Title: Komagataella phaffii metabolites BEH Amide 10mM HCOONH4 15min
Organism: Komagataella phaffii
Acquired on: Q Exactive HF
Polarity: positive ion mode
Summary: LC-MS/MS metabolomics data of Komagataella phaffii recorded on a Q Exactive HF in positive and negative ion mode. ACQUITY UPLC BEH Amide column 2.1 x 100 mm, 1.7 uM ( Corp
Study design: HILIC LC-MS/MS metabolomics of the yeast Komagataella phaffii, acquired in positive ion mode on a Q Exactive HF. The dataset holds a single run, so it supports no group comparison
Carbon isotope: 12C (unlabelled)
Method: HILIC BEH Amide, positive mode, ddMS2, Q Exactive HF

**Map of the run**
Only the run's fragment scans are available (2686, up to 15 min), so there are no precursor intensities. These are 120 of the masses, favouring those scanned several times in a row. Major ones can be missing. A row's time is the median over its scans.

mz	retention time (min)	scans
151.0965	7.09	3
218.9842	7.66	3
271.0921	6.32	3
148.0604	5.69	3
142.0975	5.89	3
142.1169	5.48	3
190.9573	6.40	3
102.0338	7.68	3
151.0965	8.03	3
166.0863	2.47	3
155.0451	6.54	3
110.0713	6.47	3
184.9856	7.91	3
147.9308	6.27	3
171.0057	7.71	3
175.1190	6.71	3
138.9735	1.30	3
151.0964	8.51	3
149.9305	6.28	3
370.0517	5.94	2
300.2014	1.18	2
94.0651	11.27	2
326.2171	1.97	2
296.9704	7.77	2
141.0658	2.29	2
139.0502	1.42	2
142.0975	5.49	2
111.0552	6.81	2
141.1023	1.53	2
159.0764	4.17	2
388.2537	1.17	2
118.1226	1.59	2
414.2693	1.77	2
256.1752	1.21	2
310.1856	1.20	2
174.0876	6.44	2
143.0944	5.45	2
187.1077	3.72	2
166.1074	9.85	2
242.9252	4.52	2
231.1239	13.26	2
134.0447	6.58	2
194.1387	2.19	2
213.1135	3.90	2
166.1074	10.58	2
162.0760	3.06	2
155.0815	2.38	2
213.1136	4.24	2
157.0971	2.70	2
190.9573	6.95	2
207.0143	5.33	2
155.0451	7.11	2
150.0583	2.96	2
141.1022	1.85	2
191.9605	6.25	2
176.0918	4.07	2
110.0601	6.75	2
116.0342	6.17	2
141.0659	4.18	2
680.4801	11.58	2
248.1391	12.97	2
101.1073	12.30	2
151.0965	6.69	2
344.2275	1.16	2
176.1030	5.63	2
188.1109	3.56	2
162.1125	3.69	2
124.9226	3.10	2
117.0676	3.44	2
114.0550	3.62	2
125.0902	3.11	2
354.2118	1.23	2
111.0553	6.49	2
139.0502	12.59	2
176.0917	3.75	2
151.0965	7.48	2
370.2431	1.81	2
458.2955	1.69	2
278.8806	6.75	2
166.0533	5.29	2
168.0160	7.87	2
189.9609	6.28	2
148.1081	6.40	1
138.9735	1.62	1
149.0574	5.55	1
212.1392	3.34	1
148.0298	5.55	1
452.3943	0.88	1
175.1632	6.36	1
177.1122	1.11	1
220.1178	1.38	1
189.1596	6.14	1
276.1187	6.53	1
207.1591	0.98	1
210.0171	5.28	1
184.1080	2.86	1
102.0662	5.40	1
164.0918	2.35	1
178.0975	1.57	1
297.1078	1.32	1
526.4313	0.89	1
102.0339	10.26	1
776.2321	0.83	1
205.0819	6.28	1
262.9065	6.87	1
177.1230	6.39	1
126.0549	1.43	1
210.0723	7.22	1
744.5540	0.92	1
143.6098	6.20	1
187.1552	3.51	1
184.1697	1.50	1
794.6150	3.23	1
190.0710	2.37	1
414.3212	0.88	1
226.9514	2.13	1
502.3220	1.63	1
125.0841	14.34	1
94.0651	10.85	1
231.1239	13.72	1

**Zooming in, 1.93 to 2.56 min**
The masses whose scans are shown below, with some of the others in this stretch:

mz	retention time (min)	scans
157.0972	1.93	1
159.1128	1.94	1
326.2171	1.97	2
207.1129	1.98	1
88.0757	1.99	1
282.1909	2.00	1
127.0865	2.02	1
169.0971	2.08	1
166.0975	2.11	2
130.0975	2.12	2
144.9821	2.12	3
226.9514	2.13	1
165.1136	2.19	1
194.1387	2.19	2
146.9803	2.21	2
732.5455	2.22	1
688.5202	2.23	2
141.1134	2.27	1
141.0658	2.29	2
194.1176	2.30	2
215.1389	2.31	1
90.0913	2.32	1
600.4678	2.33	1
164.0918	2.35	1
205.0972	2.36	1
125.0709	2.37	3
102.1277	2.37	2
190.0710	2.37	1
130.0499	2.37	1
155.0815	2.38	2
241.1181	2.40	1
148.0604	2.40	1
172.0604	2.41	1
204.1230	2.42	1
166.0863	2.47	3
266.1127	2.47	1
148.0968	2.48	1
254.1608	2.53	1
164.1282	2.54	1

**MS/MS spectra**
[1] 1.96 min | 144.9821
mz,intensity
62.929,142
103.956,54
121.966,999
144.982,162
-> Likely inorganic or metal-containing ion.

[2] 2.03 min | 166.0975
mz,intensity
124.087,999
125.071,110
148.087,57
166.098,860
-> Ion formula C8H12N3O+; adduct and structure open. Likely class: Organonitrogen compounds.
Peaks: 124.087 C6H10N3+ loss of C2H2O; 125.071 C6H9N2O+ loss of C2H3N; 148.087 C8H10N3+ loss of H2O; 166.098 precursor

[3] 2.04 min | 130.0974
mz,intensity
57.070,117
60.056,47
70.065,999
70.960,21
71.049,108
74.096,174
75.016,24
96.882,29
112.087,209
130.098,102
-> Ion C5H12N3O+, likely [M+H]+ of C5H11N3O; structure open.
Peaks: 57.070 C4H9+ loss of CH3N3O; 70.065 C4H8N+ loss of CH4N2O; 71.049 C4H7O+ loss of CH5N3; 74.096 C4H12N+ loss of CN2O; 112.087 C5H10N3+ loss of H2O; 130.098 precursor
Ranked candidates for C5H11N3O [M+H]+: 4-guanidinobutanal, N=C(N)NCCCC=O 20%; 2-hydroxypyrrolidine-1-carboximidamide, N=C(N)N1CCCC1O 15%; none of these 65%

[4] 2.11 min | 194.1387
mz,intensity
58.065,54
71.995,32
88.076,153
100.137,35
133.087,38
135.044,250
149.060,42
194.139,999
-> Ion formula probably C8H20NO4+.

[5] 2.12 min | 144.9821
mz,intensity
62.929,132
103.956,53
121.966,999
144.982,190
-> Likely inorganic or metal-containing ion.

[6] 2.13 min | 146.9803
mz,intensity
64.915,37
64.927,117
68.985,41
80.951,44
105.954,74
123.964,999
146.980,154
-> Probably not a sample metabolite as such: magnesium adduct ion, MgC2H4N2O2Cl+.

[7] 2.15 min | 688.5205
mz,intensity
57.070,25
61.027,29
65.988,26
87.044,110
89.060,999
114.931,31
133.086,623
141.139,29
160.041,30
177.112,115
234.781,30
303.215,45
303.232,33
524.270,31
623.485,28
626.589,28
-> Ion C34H74NO12+, likely [M+NH4]+ of C34H70O12; structure open. Likely class: Organooxygen compounds.
Peaks: 87.044 C4H7O2+; 89.060 C4H9O2+; 133.086 C6H13O3+; 177.112 C8H17O4+
Ranked candidates for C34H70O12 [M+NH4]+: CCCCCCCCCCCCOCCOCCOCCOCCOCCOCCOCCOCCOCCOCCOCCO 19%; CCCCCCCCCCC(C)OCCOCCOCCOCCOCCOCCOCCOCCOCCOCCOCCO (in silico) 4%; none of these 77%

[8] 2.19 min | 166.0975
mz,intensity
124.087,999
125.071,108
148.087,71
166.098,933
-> Ion formula C8H12N3O+; adduct and structure open. Likely class: Organonitrogen compounds.
Peaks: 124.087 C6H10N3+ loss of C2H2O; 125.071 C6H9N2O+ loss of C2H3N; 148.087 C8H10N3+ loss of H2O; 166.098 precursor

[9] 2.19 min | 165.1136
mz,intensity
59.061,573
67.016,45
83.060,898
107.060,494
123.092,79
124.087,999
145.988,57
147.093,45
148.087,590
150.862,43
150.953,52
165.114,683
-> Ion formula C8H13N4+; adduct and structure open.
Peaks: 59.061 C2H7N2+ loss of C6H6N2; 83.060 C4H7N2+ loss of C4H6N2; 107.060 C6H7N2+ loss of C2H6N2; 123.092 C7H11N2+ loss of CH2N2; 124.087 C6H10N3+ loss of C2H3N; 148.087 C8H10N3+ loss of NH3; 165.114 precursor

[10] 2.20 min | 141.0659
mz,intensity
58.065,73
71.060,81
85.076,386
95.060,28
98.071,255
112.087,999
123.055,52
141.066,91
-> Ion C6H9N2O2+, likely [M+H]+ of C6H8N2O2; structure open.

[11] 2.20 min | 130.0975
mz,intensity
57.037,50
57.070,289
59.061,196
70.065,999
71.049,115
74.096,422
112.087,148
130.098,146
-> Ion C5H12N3O+, likely [M+H]+ of C5H11N3O; structure open.
Peaks: 57.070 C4H9+ loss of CH3N3O; 59.061 C2H7N2+ loss of C3H5NO; 70.065 C4H8N+ loss of CH4N2O; 71.049 C4H7O+ loss of CH5N3; 74.096 C4H12N+ loss of CN2O; 112.087 C5H10N3+ loss of H2O; 130.098 precursor
Ranked candidates for C5H11N3O [M+H]+: 4-guanidinobutanal, N=C(N)NCCCC=O 19%; 2-hydroxypyrrolidine-1-carboximidamide, N=C(N)N1CCCC1O 15%; none of these 66%

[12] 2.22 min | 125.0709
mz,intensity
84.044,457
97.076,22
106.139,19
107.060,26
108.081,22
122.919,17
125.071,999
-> Ion formula C6H9N2O+; adduct and structure open.
Peaks: 84.044 C4H6NO+ loss of C2H3N; 97.076 C5H9N2+ loss of CO; 107.060 C6H7N2+ loss of H2O; 125.071 precursor

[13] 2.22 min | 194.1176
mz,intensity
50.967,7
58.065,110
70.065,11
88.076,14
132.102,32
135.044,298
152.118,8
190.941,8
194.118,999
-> Tentatively (3-carboxyphenyl)methyl-trimethylazanium, C[N+](C)(C)Cc1cccc(C(=O)O)c1 (C11H16NO2, [M]+).
Peaks: 58.065 C3H8N+ loss of C8H8O2; 88.076 C4H10NO+ loss of C7H6O; 135.044 C8H7O2+ loss of C3H9N; 194.118 precursor
Ranked candidates: (3-carboxyphenyl)methyl-trimethylazanium, C[N+](C)(C)Cc1cccc(C(=O)O)c1 as [M]+ 53%; (4-carboxyphenyl)methyl-trimethylazanium, C[N+](C)(C)Cc1ccc(C(=O)O)cc1 as [M]+ 19%; 1,3-Benzodioxolylbutanamine, CCC(N)Cc1ccc2c(c1)OCO2 as [M+H]+ 6%; none of these 22%

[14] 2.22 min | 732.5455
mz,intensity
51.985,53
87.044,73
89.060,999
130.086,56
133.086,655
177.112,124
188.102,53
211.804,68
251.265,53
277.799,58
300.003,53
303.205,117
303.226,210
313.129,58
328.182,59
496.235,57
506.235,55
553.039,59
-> Tentatively CCCCCCCCCCCCOCCOCCOCCOCCOCCOCCOCCOCCOCCOCCOCCOCCO or a related isomer (C36H74O13, [M+NH4]+).
Peaks: 87.044 C4H7O2+; 89.060 C4H9O2+; 133.086 C6H13O3+; 177.112 C8H17O4+; 313.129 C15H21O7+
Ranked candidates for C36H74O13 [M+NH4]+: CCCCCCCCCCCCOCCOCCOCCOCCOCCOCCOCCOCCOCCOCCOCCOCCO 33%; CCCCCCCCCCCCC(O)COCCOCCOCCOCCOCCOCCOCCOCCOCCOCCOCCO 3%; none of these 64%

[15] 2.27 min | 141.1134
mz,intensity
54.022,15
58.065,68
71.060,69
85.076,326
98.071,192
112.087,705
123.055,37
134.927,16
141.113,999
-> Level 2: Methenamine | C6H12N4 | [M+H]+ | C1N2CN3CN1CN(C2)C3.
Peaks: 58.065 C3H8N+ loss of C3H5N3; 71.060 C3H7N2+ loss of C3H6N2; 85.076 C4H9N2+ loss of C2H4N2; 98.071 C4H8N3+ loss of C2H5N; 112.087 C5H10N3+ loss of CH3N; 141.113 precursor

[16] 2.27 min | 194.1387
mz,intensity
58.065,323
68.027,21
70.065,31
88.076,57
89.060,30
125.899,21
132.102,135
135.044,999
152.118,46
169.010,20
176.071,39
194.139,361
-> Ion formula C8H20NO4+; adduct and structure open.

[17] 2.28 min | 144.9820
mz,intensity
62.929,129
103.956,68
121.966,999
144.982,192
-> Likely inorganic or metal-containing ion.

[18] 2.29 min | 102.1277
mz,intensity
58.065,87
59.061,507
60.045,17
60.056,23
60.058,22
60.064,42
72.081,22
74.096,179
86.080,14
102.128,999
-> Ion formula C6H16N+; adduct and structure open.

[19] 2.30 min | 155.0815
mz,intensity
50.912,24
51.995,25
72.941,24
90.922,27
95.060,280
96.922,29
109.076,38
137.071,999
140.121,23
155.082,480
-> Ion C7H11N2O2+, likely [M+H]+ of C7H10N2O2; structure open.
Peaks: 95.060 C5H7N2+ loss of C2H4O2; 137.071 C7H9N2O+ loss of H2O; 155.082 precursor

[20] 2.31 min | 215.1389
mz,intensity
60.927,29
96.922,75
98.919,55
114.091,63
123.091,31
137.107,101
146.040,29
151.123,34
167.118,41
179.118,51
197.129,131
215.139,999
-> Tentatively Dethiobiotin, CC1NC(=O)NC1CCCCCC(=O)O (C10H18N2O3, [M+H]+).
Peaks: 114.091 C6H12NO+ loss of C4H7NO2; 123.091 C7H11N2+ loss of C3H8O3; 137.107 C8H13N2+ loss of C2H6O3; 151.123 C9H15N2+ loss of CH2O2 + H2O; 167.118 C9H15N2O+ loss of CH4O2; 179.118 C10H15N2O+ loss of 2 H2O; 197.129 C10H17N2O2+ loss of H2O; 215.139 precursor
Ranked candidates for C10H18N2O3 [M+H]+: Dethiobiotin, CC1NC(=O)NC1CCCCCC(=O)O 52%; none of these 48%

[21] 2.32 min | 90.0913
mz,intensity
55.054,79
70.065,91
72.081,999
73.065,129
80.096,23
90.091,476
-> Ion C4H12NO+, likely [M+H]+ of C4H11NO; structure open. Likely class: Organonitrogen compounds.
Peaks: 55.054 C4H7+ loss of H2O + NH3; 72.081 C4H10N+ loss of H2O; 73.065 C4H9O+ loss of NH3; 90.091 precursor
Ranked candidates for C4H11NO [M+H]+: Dimethylethanolamine, CN(C)CCO 40%; 4-Amino-1-butanol, NCCCCO 9%; 3-aminobutan-2-ol, CC(N)C(C)O 4%; none of these 47%

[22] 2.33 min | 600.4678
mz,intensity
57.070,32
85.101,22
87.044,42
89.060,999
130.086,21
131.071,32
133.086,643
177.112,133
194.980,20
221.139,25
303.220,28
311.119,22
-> Polidocanol, CCCCCCCCCCCCOCCOCCOCCOCCOCCOCCOCCOCCOCCO or a close isomer (C30H62O10, [M+NH4]+). Likely class: Organooxygen compounds.
Peaks: 87.044 C4H7O2+; 89.060 C4H9O2+; 133.086 C6H13O3+; 177.112 C8H17O4+
Ranked candidates for C30H62O10 [M+NH4]+: Polidocanol, CCCCCCCCCCCCOCCOCCOCCOCCOCCOCCOCCOCCOCCO 43%; none of these 57%

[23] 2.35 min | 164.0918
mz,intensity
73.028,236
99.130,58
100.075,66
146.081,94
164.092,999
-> Ion C6H14NO4+, likely [M+H]+ of C6H13NO4; structure open.
Peaks: 73.028 C3H5O2+ loss of C3H9NO2; 100.075 C5H10NO+ loss of CH2O2 + H2O; 146.081 C6H12NO3+ loss of H2O; 164.092 precursor

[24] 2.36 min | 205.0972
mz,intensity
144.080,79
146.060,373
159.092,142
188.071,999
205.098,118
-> Likely Tryptophan, NC(Cc1c[nH]c2ccccc12)C(=O)O (C11H12N2O2, [M+H]+).
Peaks: 144.080 C10H10N+ loss of CH3NO2; 146.060 C9H8NO+ loss of C2H5NO; 159.092 C10H11N2+ tryptophan immonium; 188.071 C11H10NO2+ loss of NH3; 205.098 precursor
Ranked candidates for C11H12N2O2 [M+H]+: Tryptophan, NC(Cc1c[nH]c2ccccc12)C(=O)O 83%; none of these 17%

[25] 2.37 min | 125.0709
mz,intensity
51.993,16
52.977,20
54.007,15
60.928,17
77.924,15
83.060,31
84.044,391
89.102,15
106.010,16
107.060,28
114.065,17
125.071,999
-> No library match. Tentative formulas, best first: C6H9N2O+ 0.89. Assuming C6H9N2O+: assigned ions: 107.060 C6H7N2+, 84.044 C4H6NO+, 83.060 C4H7N2+.

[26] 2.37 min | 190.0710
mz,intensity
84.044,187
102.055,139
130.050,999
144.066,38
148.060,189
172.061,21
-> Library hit: N-acetyl-dl-glutamic acid; C7H11NO5; [M+H]+; CC(O)=NC(CCC(=O)O)C(=O)O.
Peaks: 84.044 C4H6NO+ loss of C3H6O4; 102.055 C4H8NO2+ loss of C3H4O3; 130.050 C5H8NO3+ from *CC(N=C(C)O)C(=O)O; 144.066 C6H10NO3+ loss of CH2O2; 148.060 C5H10NO4+ loss of C2H2O; 172.061 C7H10NO4+ loss of H2O

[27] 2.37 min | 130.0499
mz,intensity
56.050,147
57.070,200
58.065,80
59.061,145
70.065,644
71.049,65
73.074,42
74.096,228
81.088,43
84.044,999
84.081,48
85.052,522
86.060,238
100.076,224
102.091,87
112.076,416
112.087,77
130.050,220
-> Ion formula C5H8NO3+; adduct and structure open. Possibly formed in the source.
Peaks: 56.050 C3H6N+ loss of C2H2O3; 58.065 C3H8N+ loss of C2O3; 71.049 C4H7O+ loss of CHNO2; 84.044 C4H6NO+ loss of CH2O2; 86.060 C4H8NO+ loss of CO2; 130.050 precursor

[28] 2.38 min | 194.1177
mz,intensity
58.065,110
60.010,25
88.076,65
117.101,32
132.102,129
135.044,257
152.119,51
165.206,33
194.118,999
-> Ion formula C11H16NO2+; adduct and structure open.
Peaks: 58.065 C3H8N+ loss of C8H8O2; 88.076 C4H10NO+ loss of C7H6O; 135.044 C8H7O2+ loss of C3H9N; 194.118 precursor
Ranked candidates: (3-carboxyphenyl)methyl-trimethylazanium, C[N+](C)(C)Cc1cccc(C(=O)O)c1 as [M]+ 32%; (4-carboxyphenyl)methyl-trimethylazanium, C[N+](C)(C)Cc1ccc(C(=O)O)cc1 as [M]+ 17%; 1,3-Benzodioxolylbutanamine, CCC(N)Cc1ccc2c(c1)OCO2 as [M+H]+ 15%; none of these 36%

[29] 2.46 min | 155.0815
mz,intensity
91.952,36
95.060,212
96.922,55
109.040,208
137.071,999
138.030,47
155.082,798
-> Ion C7H11N2O2+, likely [M+H]+ of C7H10N2O2; structure open.
Peaks: 95.060 C5H7N2+ loss of C2H4O2; 109.040 C5H5N2O+ loss of C2H6O; 137.071 C7H9N2O+ loss of H2O; 155.082 precursor

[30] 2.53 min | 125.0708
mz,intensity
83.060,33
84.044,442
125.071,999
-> Ion formula C6H9N2O+; adduct and structure open.
Peaks: 83.060 C4H7N2+ loss of C2H2O; 84.044 C4H6NO+ loss of C2H3N; 125.071 precursor

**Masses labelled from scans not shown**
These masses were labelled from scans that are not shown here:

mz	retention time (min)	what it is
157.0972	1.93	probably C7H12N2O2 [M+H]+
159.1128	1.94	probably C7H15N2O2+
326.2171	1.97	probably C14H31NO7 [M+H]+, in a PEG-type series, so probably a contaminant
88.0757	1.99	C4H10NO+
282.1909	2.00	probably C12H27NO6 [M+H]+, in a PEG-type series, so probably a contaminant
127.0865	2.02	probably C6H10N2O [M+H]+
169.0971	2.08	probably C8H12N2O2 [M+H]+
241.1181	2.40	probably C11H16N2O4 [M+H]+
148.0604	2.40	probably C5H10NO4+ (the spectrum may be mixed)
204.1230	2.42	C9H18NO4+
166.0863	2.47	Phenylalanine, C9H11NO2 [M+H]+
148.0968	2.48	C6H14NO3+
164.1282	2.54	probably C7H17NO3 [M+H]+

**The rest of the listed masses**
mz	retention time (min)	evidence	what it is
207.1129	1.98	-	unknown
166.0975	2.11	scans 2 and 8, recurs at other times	C8H12N3O+ (perhaps background, or a peak's tail)
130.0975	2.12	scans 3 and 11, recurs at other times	probably C5H11N3O [M+H]+ (perhaps background, or a peak's tail)
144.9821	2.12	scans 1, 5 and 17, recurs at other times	probably an inorganic or metal-containing ion (perhaps background, or a peak's tail)
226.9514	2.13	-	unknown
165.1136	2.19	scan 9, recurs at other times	C8H13N4+ (perhaps background, or a peak's tail)
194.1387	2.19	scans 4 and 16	tentatively C8H20NO4+
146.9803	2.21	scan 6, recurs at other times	probably a magnesium adduct ion (perhaps background, or a peak's tail)
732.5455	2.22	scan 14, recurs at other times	tentatively CCCCCCCCCCCCOCCOCCOCCOCCOCCOCCOCCOCCOCCOCCOCCOCCO or an isomer, C36H74O13 [M+NH4]+, usually a lab contaminant (perhaps background, or a peak's tail)
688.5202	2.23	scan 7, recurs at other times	probably C34H70O12 [M+NH4]+ (perhaps background, or a peak's tail)
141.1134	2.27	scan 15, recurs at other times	putatively Methenamine, C6H12N4 [M+H]+, usually a lab contaminant (perhaps background, or a peak's tail)
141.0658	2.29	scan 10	probably C6H8N2O2 [M+H]+
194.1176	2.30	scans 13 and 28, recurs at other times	tentatively (3-carboxyphenyl)methyl-trimethylazanium, C11H16NO2 [M]+ (perhaps background, or a peak's tail)
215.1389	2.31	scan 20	tentatively Dethiobiotin, C10H18N2O3 [M+H]+
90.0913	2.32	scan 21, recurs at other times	probably C4H11NO [M+H]+ (perhaps background, or a peak's tail)
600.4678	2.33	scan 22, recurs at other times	Polidocanol or an isomer, C30H62O10 [M+NH4]+, usually a lab contaminant (perhaps background, or a peak's tail)
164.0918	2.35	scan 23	probably C6H13NO4 [M+H]+
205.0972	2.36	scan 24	likely Tryptophan, C11H12N2O2 [M+H]+
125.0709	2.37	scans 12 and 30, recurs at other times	C6H9N2O+ (perhaps background, or a peak's tail)
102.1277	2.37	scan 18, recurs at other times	probably C6H16N+ (perhaps background, or a peak's tail)
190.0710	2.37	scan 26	putatively N-acetyl-dl-glutamic acid, C7H11NO5 [M+H]+
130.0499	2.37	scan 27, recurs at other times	C5H8NO3+ (perhaps background, or a peak's tail)
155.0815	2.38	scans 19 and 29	probably C7H10N2O2 [M+H]+
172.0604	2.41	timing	probably [M+H-H2O]+ of the molecule that gives 190.0710 (putatively N-acetyl-dl-glutamic acid)
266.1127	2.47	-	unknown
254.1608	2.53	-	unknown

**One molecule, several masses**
- At 2.37 min, 2 masses probably come from one molecule, putatively N-acetyl-dl-glutamic acid (C7H11NO5): 190.0710 [M+H]+ and 172.0604 [M+H-H2O]+.